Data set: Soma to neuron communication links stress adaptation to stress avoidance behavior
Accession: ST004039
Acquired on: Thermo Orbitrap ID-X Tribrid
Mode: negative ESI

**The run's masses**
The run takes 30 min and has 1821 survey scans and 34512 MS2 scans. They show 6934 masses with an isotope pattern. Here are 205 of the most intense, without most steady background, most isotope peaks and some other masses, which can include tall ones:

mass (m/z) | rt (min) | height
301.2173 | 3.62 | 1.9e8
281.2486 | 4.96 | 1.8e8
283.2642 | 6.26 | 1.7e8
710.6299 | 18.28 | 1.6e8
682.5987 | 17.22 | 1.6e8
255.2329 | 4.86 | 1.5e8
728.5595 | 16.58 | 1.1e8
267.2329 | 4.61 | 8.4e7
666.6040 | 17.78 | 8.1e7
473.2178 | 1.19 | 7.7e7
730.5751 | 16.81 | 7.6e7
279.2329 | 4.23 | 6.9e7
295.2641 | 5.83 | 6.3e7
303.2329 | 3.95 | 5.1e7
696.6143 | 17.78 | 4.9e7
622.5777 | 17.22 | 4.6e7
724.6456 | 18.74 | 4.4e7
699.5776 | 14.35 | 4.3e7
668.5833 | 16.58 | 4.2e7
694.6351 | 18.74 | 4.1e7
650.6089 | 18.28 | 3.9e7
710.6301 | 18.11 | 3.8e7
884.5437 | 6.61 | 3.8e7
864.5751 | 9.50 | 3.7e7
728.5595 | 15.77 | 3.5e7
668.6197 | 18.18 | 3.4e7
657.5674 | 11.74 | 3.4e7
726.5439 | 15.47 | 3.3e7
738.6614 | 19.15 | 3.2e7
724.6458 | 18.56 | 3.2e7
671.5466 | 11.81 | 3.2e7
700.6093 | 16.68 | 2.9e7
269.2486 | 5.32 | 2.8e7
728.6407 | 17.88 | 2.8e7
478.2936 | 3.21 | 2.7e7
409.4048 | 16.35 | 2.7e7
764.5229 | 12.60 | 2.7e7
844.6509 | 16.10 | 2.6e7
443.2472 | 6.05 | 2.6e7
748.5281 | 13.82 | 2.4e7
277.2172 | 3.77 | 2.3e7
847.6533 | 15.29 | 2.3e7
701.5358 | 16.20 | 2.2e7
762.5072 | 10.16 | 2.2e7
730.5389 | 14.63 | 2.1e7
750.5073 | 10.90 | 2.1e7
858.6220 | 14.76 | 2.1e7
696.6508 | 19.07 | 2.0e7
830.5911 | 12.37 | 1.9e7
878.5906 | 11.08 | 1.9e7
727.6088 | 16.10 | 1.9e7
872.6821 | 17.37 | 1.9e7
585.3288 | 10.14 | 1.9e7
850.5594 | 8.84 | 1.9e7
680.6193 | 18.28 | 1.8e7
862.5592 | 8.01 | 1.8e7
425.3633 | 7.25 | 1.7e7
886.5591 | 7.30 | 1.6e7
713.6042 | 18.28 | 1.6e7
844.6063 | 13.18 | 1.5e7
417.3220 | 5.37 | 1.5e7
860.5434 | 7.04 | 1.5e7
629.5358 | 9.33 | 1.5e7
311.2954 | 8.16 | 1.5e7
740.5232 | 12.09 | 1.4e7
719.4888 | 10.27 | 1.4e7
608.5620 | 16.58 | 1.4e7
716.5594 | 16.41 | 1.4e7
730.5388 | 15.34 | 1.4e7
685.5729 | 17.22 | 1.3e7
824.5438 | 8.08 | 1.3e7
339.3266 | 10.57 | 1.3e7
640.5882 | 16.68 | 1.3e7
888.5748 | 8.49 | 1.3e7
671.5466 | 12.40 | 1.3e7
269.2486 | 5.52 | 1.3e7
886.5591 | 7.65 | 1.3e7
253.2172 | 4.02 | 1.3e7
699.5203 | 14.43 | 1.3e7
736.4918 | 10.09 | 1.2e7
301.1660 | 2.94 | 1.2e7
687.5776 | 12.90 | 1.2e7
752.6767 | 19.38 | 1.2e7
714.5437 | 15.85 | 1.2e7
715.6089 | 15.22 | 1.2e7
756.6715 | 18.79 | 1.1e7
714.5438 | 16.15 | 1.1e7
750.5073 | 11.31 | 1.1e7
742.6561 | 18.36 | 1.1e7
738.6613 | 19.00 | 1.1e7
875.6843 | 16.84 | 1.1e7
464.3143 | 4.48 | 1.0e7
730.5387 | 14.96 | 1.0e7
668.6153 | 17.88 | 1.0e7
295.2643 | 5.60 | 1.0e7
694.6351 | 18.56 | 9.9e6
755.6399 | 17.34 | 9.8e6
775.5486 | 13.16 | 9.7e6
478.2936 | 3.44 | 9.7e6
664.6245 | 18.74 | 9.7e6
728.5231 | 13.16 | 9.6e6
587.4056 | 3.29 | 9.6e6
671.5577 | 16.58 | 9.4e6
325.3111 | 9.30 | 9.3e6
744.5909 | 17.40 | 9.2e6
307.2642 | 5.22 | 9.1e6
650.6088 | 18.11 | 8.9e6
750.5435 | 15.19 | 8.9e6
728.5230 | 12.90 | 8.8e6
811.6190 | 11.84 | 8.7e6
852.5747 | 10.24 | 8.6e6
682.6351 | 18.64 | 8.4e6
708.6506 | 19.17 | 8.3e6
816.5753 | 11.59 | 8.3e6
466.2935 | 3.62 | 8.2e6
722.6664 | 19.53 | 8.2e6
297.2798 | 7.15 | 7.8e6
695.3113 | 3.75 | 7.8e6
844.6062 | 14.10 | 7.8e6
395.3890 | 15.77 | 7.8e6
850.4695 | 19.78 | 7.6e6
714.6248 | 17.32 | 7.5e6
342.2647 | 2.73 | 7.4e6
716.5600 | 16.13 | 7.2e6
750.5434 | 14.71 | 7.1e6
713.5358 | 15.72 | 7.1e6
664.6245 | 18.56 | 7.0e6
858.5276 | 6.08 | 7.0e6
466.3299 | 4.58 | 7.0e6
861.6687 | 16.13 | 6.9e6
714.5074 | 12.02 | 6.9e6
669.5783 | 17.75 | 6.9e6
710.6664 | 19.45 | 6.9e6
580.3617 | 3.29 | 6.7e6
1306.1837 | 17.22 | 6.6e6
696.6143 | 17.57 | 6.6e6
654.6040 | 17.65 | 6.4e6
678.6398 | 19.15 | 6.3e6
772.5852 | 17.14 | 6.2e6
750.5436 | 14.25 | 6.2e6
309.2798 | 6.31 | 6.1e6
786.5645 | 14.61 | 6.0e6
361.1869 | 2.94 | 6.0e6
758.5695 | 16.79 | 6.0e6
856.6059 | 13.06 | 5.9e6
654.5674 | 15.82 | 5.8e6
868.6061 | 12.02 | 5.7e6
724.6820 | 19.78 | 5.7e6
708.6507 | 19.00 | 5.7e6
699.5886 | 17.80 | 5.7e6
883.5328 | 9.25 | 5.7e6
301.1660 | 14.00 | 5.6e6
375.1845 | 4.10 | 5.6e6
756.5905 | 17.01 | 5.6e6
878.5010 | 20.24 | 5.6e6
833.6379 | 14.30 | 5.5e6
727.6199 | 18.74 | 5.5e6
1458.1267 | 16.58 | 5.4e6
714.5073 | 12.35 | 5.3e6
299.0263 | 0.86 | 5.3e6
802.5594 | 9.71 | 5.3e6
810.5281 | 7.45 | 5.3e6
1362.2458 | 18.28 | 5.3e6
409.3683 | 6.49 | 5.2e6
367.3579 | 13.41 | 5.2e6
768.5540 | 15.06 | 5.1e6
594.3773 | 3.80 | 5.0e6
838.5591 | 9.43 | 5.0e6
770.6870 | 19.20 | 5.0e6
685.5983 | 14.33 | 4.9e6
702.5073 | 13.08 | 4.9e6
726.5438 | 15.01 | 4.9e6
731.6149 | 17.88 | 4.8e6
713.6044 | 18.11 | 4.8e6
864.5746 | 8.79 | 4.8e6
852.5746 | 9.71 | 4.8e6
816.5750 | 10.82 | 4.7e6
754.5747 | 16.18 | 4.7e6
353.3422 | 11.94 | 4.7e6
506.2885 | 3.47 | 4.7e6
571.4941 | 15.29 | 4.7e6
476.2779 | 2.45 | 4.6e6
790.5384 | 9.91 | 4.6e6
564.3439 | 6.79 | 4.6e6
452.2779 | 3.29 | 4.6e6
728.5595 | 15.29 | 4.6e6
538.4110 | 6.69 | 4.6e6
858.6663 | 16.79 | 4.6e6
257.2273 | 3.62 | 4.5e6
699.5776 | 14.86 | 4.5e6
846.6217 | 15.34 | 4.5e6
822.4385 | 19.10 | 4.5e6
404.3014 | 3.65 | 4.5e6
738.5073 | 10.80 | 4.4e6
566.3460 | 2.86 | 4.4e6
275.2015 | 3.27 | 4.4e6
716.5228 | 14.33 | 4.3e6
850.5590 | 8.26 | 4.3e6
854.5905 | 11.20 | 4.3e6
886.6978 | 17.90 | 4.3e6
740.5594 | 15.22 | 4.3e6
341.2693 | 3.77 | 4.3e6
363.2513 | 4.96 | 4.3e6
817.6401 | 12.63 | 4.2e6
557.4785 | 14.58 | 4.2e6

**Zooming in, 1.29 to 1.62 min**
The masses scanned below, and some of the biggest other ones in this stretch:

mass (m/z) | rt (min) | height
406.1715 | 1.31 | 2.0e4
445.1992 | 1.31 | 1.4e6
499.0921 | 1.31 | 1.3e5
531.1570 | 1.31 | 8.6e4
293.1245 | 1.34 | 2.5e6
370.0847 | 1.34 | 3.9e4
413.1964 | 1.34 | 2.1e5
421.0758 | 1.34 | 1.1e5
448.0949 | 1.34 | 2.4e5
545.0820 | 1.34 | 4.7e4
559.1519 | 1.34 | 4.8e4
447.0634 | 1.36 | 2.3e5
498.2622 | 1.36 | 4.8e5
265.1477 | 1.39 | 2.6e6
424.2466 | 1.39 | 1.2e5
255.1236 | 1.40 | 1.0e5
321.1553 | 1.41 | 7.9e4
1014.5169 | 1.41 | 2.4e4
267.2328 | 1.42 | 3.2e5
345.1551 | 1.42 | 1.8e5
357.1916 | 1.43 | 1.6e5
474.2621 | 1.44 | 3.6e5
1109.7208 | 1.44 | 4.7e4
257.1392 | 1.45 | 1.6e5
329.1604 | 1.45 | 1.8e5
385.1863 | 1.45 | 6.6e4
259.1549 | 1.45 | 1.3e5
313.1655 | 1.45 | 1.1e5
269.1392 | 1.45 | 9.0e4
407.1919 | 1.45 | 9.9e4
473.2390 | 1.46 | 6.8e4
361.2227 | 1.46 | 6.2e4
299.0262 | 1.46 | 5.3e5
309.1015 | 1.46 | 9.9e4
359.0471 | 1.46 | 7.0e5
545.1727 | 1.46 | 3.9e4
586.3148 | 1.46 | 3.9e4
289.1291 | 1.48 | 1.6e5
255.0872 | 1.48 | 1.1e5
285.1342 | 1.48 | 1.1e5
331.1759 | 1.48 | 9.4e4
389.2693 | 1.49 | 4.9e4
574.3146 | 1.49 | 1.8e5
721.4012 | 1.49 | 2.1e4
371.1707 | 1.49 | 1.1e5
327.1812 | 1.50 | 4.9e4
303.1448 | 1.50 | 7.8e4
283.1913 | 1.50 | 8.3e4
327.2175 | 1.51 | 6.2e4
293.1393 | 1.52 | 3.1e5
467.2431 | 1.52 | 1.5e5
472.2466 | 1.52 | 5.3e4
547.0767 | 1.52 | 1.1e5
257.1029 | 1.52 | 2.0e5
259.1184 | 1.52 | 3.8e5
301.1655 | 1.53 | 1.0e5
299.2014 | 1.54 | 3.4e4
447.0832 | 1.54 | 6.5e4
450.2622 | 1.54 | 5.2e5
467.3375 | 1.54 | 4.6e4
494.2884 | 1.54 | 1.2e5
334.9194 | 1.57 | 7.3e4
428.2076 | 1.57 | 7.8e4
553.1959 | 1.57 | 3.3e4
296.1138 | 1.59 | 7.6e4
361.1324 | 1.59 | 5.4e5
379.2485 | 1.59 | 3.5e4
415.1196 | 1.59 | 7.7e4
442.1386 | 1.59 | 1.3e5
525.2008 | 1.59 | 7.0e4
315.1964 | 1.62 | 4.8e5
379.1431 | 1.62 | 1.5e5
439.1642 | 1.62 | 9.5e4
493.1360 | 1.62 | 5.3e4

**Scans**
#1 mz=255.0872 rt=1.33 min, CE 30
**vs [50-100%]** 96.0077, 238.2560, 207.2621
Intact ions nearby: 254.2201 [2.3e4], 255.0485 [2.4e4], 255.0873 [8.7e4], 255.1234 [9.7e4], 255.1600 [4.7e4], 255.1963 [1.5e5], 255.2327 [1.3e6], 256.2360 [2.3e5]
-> The ion is C12H15O6-. This scan alone may not settle the call. The spectrum may be mixed.

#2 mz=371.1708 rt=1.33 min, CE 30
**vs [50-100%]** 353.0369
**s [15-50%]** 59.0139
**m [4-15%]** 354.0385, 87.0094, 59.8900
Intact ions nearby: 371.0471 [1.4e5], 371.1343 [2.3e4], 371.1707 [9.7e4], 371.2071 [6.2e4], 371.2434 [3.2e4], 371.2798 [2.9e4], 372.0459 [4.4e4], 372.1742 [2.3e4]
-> Ion formula probably C18H27O8-. This scan alone may not settle the call. Some main peaks are unassigned, so the spectrum may be mixed. The spectrum may be mixed.

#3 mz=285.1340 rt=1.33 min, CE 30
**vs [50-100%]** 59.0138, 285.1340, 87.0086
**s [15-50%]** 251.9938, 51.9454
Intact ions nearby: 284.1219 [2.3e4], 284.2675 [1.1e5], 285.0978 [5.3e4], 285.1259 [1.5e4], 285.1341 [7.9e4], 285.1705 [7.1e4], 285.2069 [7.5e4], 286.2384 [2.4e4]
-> The ion is C14H21O6-. (p = 0.93).
Peaks: 285.1340 precursor | 87.0086 C3H3O3- | 59.0138 C2H3O2-
Ranked candidates for C14H22O6 [M-H]-: 2-(3,7-dimethylocta-2,6-dienoxy)-3-hydroxybutanedioic acid, CC(C)=CCCC(C)=CCOC(C(=O)O)C(O)C(=O)O (18%) | other (82%)

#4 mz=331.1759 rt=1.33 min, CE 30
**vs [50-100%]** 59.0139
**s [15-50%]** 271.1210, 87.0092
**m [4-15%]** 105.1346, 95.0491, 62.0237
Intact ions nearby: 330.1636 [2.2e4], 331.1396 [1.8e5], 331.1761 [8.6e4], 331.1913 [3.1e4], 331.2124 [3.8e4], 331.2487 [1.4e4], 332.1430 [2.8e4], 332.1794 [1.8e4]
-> The ion is C16H27O7-. (p = 0.98).
Peaks: 87.0092 C3H3O3- | 59.0139 C2H3O2-

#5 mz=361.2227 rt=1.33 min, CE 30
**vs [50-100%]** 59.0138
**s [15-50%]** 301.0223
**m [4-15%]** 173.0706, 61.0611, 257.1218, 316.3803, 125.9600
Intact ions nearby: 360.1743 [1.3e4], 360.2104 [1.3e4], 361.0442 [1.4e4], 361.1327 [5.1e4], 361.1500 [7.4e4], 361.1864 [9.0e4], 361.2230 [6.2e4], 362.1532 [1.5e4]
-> Ion formula probably C18H33O7-. (p = 0.74) The spectrum may be mixed.
Peaks: 59.0138 C2H3O2-

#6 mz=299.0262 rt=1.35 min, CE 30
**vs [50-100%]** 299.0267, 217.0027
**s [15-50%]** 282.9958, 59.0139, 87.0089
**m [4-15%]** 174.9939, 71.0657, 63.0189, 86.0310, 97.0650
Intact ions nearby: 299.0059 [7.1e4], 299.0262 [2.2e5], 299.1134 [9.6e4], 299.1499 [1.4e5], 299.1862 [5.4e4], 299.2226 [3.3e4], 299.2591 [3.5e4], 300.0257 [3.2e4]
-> No annotation. The spectrum may be mixed.

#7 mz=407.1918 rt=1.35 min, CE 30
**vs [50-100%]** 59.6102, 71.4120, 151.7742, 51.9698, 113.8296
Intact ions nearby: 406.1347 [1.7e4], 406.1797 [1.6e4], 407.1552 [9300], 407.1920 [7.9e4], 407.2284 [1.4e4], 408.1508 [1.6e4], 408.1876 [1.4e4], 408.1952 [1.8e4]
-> The ion is C18H31O10-. This scan alone may not settle the call. Some main peaks are unassigned, so the spectrum may be mixed.

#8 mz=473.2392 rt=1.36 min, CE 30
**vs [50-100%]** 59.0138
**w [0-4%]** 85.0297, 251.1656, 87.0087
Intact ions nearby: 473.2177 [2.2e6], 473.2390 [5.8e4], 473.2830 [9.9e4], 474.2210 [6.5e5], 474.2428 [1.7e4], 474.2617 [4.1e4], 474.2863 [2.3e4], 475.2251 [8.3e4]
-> Ion formula probably C23H37O10-. (p = 0.51) The spectrum may be mixed.
Peaks: 59.0138 C2H3O2-

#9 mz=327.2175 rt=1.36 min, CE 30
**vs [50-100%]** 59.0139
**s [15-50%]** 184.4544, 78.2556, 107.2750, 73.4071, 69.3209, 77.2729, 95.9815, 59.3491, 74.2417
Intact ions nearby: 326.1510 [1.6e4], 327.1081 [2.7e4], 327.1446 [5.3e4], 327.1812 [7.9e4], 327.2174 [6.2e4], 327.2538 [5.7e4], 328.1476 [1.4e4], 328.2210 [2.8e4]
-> Ion formula probably C18H31O5-. This scan alone may not settle the call. Some main peaks are unassigned, so the spectrum may be mixed. The spectrum may be mixed.

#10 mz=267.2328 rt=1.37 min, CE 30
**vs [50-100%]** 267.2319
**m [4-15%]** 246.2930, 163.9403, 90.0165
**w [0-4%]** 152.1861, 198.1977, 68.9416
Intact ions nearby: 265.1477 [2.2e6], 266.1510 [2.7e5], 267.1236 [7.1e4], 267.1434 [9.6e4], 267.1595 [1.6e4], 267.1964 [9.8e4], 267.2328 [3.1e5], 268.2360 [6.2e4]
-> The ion is C17H31O2-. This scan alone may not settle the call.

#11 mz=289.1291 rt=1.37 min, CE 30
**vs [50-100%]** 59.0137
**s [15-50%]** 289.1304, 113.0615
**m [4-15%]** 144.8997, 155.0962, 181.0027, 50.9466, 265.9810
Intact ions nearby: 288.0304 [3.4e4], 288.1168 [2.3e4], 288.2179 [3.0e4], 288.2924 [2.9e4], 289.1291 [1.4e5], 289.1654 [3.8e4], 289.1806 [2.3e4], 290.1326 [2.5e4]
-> The ion is C13H21O7-. This scan alone may not settle the call. (p = 0.96).
Peaks: 289.1304 precursor | 113.0615 C6H9O2- | 59.0137 C2H3O2-

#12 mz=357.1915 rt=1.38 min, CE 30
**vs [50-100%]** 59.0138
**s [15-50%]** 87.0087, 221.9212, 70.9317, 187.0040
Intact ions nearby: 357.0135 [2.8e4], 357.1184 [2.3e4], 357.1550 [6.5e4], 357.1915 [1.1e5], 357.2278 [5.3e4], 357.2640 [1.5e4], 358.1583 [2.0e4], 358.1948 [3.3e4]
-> The ion is C18H29O7-. (p = 0.93).
Peaks: 87.0087 C3H3O3- | 59.0138 C2H3O2-

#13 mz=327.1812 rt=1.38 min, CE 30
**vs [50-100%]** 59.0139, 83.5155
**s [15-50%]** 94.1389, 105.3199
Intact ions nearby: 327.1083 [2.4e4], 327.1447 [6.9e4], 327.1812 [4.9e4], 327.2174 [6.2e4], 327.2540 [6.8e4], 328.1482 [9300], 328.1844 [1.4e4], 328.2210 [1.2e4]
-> The ion is C17H27O6-. This scan alone may not settle the call. The spectrum may be mixed.

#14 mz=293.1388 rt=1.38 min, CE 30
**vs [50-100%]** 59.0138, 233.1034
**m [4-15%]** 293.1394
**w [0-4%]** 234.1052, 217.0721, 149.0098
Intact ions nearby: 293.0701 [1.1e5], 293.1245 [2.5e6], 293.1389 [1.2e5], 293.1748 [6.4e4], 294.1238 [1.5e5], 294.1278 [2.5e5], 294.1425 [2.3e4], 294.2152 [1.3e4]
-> Ion formula probably C16H21O5-. (p = 0.54) The spectrum may be mixed.
Peaks: 293.1394 precursor | 59.0138 C2H3O2-

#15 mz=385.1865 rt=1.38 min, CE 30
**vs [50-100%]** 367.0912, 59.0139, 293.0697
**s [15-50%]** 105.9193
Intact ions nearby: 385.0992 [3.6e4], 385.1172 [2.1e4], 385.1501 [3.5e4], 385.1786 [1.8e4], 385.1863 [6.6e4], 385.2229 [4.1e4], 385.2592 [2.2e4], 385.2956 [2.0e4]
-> Ion formula probably C19H29O8-. This scan alone may not settle the call. Some main peaks are unassigned, so the spectrum may be mixed. The spectrum may be mixed.

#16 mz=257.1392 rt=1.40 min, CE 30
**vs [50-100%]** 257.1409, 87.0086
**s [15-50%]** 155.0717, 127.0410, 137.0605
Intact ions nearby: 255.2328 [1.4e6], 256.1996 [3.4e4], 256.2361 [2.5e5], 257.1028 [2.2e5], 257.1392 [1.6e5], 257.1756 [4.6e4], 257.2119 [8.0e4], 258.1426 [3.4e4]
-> The ion is C13H21O5-. (p = 0.94).
Peaks: 257.1409 precursor | 155.0717 C8H11O3- | 137.0605 C8H9O2- | 127.0410 C6H7O3- | 87.0086 C3H3O3-

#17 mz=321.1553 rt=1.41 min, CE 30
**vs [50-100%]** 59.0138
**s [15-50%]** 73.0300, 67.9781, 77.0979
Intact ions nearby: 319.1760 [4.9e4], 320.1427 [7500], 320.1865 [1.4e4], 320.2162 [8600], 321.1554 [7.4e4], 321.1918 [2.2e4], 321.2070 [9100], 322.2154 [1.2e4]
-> The ion is C14H25O8-. (p = 0.92).
Peaks: 73.0300 C3H5O2- | 59.0138 C2H3O2-

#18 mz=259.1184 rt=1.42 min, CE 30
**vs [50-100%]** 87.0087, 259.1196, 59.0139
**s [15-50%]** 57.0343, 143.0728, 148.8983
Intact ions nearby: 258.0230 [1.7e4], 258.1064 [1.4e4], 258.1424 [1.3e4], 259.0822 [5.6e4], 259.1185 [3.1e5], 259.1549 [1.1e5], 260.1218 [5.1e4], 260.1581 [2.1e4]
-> The ion is C12H19O6-. (p = 0.99).
Peaks: 259.1196 precursor | 87.0087 C3H3O3- | 59.0139 C2H3O2- | 57.0343 C3H5O-

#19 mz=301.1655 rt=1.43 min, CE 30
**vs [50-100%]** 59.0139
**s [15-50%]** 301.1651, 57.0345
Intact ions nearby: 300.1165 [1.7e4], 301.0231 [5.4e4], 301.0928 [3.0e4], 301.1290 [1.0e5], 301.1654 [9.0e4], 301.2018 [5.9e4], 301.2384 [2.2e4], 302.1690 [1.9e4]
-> The ion is C15H25O6-. (p = 0.99).
Peaks: 301.1651 precursor | 59.0139 C2H3O2- | 57.0345 C3H5O-

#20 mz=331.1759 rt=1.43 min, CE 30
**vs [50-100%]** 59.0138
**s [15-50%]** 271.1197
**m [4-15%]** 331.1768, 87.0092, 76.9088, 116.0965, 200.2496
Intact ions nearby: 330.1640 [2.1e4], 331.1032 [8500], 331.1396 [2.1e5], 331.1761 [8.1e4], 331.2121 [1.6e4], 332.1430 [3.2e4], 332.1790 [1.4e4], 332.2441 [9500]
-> The ion is C16H27O7-. (p = 0.98).
Peaks: 331.1768 precursor | 87.0092 C3H3O3- | 59.0138 C2H3O2-

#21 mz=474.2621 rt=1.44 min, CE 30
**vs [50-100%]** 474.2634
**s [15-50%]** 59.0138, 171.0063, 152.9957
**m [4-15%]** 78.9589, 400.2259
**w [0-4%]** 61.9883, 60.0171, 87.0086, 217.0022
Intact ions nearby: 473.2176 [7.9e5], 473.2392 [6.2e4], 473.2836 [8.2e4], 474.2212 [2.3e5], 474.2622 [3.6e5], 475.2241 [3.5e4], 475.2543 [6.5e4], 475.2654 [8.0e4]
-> Ion formula probably C23H41NO7P-. (p = 0.66).
Peaks: 474.2634 precursor | 400.2259 C20H35NO5P- loss of C3H6O2 | 171.0063 C3H8O6P- | 152.9957 C3H6O5P- | 87.0086 C3H3O3- | 78.9589 O3P- | 59.0138 C2H3O2-

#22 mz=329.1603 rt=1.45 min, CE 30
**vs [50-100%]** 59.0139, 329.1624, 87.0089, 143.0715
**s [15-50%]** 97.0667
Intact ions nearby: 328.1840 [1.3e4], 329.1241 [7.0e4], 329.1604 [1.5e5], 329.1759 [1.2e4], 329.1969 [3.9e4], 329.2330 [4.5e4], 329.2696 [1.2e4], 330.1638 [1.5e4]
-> The ion is C16H25O7-. This scan alone may not settle the call. (p = 0.92) The spectrum may be mixed.
Peaks: 329.1624 precursor | 143.0715 C7H11O3- | 97.0667 C6H9O- | 87.0089 C3H3O3- | 59.0139 C2H3O2-

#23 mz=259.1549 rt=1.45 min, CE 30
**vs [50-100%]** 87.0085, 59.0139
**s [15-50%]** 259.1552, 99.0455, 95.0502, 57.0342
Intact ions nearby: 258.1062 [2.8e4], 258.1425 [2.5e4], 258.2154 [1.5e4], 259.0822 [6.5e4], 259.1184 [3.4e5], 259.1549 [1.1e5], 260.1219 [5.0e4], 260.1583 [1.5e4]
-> The ion is C13H23O5-. (p = 1.00).
Peaks: 259.1552 precursor | 99.0455 C5H7O2- | 95.0502 C6H7O- | 87.0085 C3H3O3- | 59.0139 C2H3O2- | 57.0342 C3H5O-

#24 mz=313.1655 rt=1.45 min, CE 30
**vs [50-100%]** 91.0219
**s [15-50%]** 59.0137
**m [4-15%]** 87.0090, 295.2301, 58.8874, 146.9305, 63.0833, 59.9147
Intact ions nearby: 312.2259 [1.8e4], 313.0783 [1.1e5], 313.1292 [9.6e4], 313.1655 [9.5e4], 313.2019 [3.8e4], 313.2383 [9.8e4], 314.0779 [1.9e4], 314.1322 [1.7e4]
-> Ion formula probably C16H25O6-. This scan alone may not settle the call. Some main peaks are unassigned, so the spectrum may be mixed. The spectrum may be mixed.

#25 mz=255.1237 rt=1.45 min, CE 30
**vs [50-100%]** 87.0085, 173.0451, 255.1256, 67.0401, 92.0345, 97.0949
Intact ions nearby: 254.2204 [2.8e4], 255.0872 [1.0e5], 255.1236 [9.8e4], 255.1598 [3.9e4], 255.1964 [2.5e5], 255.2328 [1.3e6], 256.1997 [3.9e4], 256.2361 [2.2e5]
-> Ion formula probably C13H19O5-. This scan alone may not settle the call. (p = 0.88) The spectrum may be mixed.
Peaks: 255.1256 precursor | 173.0451 C7H9O5- loss of C6H10 | 87.0085 C3H3O3-

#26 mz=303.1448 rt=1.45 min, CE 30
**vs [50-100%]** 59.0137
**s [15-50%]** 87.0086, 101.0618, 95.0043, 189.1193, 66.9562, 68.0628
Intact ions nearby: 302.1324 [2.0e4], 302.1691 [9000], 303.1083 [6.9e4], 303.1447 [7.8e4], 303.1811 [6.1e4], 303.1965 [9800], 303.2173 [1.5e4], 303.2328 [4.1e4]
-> The ion is C14H23O7-. This scan alone may not settle the call. (p = 0.96) The spectrum may be mixed.
Peaks: 87.0086 C3H3O3- | 59.0137 C2H3O2-

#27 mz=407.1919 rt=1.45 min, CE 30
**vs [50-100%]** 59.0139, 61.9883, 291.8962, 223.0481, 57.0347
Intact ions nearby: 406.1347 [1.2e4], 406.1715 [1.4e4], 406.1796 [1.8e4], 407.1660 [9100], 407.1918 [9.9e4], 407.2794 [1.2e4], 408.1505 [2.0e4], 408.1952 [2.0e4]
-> Ion formula probably C18H31O10-.

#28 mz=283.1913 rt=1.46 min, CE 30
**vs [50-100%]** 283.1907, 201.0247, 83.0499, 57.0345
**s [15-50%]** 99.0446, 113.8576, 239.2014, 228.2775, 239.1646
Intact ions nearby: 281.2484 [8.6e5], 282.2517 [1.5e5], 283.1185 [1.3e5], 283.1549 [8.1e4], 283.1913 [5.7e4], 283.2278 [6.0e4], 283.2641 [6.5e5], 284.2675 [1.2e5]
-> The ion is C16H27O4-. (p = 0.94) The spectrum may be mixed.
Peaks: 283.1907 precursor | 239.2014 C15H27O2- loss of CO2 | 239.1646 C14H23O3- loss of C2H4O | 99.0446 C5H7O2- | 83.0499 C5H7O- | 57.0345 C3H5O-

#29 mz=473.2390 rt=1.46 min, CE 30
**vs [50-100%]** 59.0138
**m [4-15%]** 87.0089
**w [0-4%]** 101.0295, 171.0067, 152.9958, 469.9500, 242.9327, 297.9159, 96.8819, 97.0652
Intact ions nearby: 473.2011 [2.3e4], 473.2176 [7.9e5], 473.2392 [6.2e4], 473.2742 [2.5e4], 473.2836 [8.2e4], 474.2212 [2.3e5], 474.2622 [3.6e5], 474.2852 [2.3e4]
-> Ion formula probably C23H37O10-. Another ion of the same compound would help confirm this. (p = 0.74) The spectrum may be mixed.
Peaks: 87.0089 C3H3O3- | 59.0138 C2H3O2-

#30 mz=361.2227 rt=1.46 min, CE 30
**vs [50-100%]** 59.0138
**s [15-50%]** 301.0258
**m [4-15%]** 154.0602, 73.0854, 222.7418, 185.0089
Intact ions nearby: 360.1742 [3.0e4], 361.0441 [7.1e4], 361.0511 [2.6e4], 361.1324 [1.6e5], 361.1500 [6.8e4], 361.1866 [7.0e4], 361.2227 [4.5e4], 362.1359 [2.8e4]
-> Ion formula probably C18H33O7-. (p = 0.68) The spectrum may be mixed.
Peaks: 59.0138 C2H3O2-

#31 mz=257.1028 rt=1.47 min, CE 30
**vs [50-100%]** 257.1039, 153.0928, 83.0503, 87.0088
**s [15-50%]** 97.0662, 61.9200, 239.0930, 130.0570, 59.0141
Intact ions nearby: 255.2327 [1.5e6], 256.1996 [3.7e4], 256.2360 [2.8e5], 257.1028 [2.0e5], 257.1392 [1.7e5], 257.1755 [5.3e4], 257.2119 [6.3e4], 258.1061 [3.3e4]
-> The ion is C12H17O6-. (p = 0.95).
Peaks: 257.1039 precursor | 239.0930 C12H15O5- loss of H2O | 153.0928 C9H13O2- | 97.0662 C6H9O- | 87.0088 C3H3O3- | 83.0503 C5H7O- | 59.0141 C2H3O2-

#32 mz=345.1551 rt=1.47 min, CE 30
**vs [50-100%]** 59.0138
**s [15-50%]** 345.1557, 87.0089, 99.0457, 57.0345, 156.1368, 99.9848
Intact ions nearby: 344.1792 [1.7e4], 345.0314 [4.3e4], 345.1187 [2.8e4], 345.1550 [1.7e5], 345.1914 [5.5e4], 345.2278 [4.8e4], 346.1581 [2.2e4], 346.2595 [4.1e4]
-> The ion is C16H25O8-. (p = 0.97).
Peaks: 345.1557 precursor | 99.0457 C5H7O2- | 87.0089 C3H3O3- | 59.0138 C2H3O2- | 57.0345 C3H5O-

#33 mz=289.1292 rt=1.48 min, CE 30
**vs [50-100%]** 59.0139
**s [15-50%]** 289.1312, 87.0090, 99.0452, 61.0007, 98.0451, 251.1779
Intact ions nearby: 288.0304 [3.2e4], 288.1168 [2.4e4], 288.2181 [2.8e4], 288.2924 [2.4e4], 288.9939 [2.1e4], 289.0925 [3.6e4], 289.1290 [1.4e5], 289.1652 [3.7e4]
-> Ion formula probably C13H21O7-. (p = 0.59) The spectrum may be mixed.
Peaks: 289.1312 precursor | 99.0452 C5H7O2- | 87.0090 C3H3O3- | 59.0139 C2H3O2-

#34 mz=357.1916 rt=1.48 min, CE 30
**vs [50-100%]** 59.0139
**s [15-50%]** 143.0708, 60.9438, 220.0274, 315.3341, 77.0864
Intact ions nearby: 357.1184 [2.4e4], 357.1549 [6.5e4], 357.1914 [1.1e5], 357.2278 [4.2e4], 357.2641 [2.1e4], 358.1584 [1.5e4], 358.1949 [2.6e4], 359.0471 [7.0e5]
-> Ion formula probably C18H29O7-. (p = 0.76) The spectrum may be mixed.
Peaks: 143.0708 C7H11O3- | 59.0139 C2H3O2-

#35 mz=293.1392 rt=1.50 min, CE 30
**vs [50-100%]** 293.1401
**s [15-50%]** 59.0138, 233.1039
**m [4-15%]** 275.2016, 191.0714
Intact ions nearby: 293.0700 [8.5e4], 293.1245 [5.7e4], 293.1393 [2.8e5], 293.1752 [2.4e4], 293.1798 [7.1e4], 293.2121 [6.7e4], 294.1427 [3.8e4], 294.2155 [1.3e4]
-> The ion is C16H21O5-. (p = 0.91).
Peaks: 293.1401 precursor | 191.0714 C11H11O3- | 59.0138 C2H3O2-

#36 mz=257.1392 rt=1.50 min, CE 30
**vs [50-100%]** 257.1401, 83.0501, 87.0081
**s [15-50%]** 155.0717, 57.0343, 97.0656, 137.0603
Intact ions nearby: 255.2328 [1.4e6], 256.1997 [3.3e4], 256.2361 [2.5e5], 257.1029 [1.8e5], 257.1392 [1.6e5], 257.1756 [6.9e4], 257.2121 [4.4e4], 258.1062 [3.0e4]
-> The ion is C13H21O5-. (p = 0.98).
Peaks: 257.1401 precursor | 155.0717 C8H11O3- | 137.0603 C8H9O2- | 97.0656 C6H9O- | 87.0081 C3H3O3- | 83.0501 C5H7O- | 57.0343 C3H5O-

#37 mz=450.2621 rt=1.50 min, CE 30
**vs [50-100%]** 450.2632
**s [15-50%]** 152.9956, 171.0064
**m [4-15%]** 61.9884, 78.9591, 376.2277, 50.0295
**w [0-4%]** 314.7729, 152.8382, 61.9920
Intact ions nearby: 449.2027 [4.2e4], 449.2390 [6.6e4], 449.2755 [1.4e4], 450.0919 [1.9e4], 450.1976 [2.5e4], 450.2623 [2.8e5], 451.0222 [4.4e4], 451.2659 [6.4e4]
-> Ion formula probably C21H41NO7P-. (p = 0.76). Likely class: Glycerophospholipids.
Peaks: 450.2632 precursor | 171.0064 C3H8O6P- | 152.9956 C3H6O5P- | 78.9591 O3P-

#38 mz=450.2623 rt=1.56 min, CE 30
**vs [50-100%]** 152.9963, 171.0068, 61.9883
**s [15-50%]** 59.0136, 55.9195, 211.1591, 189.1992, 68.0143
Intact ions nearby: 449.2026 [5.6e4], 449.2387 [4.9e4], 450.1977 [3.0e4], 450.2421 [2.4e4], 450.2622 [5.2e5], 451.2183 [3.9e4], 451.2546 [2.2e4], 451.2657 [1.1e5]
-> Ion formula probably C21H41NO7P-. This scan alone may not settle the call. (p = 0.75).
Peaks: 171.0068 C3H8O6P- | 152.9963 C3H6O5P- | 68.0143 C3H2NO- | 59.0136 C2H3O2-

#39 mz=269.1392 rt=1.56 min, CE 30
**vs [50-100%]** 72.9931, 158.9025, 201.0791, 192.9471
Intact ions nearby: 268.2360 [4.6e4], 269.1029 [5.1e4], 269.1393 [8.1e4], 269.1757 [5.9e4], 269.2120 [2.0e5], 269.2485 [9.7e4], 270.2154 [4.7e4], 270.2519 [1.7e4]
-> Ion formula probably C14H21O5-. The spectrum may be mixed.

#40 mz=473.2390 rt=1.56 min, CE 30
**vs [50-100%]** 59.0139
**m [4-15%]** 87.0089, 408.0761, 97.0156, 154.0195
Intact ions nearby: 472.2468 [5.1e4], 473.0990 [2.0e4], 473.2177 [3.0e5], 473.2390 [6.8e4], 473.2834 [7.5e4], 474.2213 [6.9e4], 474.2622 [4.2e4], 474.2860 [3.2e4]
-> Ion formula probably C23H37O10-. Another ion of the same compound would help confirm this. (p = 0.82) The spectrum may be mixed.
Peaks: 87.0089 C3H3O3- | 59.0139 C2H3O2-

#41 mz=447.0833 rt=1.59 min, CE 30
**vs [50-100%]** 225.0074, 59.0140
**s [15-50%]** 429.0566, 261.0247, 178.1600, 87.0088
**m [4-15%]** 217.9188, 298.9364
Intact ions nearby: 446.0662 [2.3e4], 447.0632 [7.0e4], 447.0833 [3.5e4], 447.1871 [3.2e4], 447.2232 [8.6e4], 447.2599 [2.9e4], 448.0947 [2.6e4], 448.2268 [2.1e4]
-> Unassigned. The spectrum may be mixed.

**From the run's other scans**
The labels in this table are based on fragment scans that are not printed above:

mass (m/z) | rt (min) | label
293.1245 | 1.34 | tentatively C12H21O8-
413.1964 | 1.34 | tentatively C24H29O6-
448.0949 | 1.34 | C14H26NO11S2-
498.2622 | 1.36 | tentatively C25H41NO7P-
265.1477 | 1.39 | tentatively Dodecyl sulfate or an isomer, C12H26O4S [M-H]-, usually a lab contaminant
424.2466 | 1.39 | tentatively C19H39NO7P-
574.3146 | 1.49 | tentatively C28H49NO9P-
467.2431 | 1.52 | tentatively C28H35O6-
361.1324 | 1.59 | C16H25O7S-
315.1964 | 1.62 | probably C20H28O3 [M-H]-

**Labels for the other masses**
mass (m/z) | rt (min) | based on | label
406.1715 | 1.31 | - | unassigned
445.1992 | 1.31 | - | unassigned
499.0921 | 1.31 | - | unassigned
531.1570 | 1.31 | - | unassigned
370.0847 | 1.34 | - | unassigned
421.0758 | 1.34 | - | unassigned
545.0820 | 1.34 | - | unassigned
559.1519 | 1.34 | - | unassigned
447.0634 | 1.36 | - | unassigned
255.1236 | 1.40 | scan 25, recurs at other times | tentatively C13H19O5- (the spectrum may be mixed) (perhaps background, or a peak's tail)
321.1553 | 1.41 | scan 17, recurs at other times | C14H25O8- (perhaps background, or a peak's tail)
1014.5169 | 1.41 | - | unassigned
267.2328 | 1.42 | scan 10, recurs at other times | probably C17H31O2- (perhaps background, or a peak's tail)
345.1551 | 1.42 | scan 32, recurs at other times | C16H25O8- (perhaps background, or a peak's tail)
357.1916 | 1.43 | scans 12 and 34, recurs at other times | C18H29O7- (perhaps background, or a peak's tail)
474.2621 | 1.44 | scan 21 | tentatively C23H41NO7P-
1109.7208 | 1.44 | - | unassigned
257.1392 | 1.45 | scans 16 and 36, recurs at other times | C13H21O5- (perhaps background, or a peak's tail)
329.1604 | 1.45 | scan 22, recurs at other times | probably C16H25O7- (the spectrum may be mixed) (perhaps background, or a peak's tail)
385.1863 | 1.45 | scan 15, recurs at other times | tentatively C19H29O8- (the spectrum may be mixed) (perhaps background, or a peak's tail)
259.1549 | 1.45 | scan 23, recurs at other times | C13H23O5- (perhaps background, or a peak's tail)
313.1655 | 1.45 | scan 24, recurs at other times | tentatively C16H25O6- (the spectrum may be mixed) (perhaps background, or a peak's tail)
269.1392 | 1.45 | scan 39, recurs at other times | tentatively C14H21O5- (the spectrum may be mixed) (perhaps background, or a peak's tail)
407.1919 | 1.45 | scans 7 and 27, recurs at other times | probably C18H31O10- (the spectrum may be mixed) (perhaps background, or a peak's tail)
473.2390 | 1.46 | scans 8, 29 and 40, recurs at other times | tentatively C23H37O10- (the spectrum may be mixed) (perhaps background, or a peak's tail)
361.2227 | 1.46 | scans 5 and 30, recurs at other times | tentatively C18H33O7- (the spectrum may be mixed) (perhaps background, or a peak's tail)
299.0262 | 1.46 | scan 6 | unassigned
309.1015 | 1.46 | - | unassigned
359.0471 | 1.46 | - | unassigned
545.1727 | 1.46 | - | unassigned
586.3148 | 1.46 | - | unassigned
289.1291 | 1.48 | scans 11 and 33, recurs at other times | probably C13H21O7- (perhaps background, or a peak's tail)
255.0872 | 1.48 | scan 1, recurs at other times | probably C12H15O6- (the spectrum may be mixed) (perhaps background, or a peak's tail)
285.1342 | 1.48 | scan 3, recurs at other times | C14H21O6- (perhaps background, or a peak's tail)
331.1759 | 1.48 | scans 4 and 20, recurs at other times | C16H27O7- (perhaps background, or a peak's tail)
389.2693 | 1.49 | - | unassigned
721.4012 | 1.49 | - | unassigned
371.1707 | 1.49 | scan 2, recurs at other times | tentatively C18H27O8- (the spectrum may be mixed) (perhaps background, or a peak's tail)
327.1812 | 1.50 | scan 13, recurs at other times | probably C17H27O6- (the spectrum may be mixed) (perhaps background, or a peak's tail)
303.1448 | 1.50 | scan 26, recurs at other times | probably C14H23O7- (the spectrum may be mixed) (perhaps background, or a peak's tail)
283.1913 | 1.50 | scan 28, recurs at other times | C16H27O4- (the spectrum may be mixed) (perhaps background, or a peak's tail)
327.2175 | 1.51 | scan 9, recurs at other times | tentatively C18H31O5- (the spectrum may be mixed) (perhaps background, or a peak's tail)
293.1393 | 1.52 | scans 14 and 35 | tentatively C16H21O5- (the spectrum may be mixed)
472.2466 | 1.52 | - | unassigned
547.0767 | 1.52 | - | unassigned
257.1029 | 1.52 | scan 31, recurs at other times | C12H17O6- (perhaps background, or a peak's tail)
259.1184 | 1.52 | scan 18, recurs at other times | C12H19O6- (perhaps background, or a peak's tail)
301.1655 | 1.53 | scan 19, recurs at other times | C15H25O6- (perhaps background, or a peak's tail)
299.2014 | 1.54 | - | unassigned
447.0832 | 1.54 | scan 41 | unassigned
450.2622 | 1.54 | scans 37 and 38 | tentatively C21H41NO7P-
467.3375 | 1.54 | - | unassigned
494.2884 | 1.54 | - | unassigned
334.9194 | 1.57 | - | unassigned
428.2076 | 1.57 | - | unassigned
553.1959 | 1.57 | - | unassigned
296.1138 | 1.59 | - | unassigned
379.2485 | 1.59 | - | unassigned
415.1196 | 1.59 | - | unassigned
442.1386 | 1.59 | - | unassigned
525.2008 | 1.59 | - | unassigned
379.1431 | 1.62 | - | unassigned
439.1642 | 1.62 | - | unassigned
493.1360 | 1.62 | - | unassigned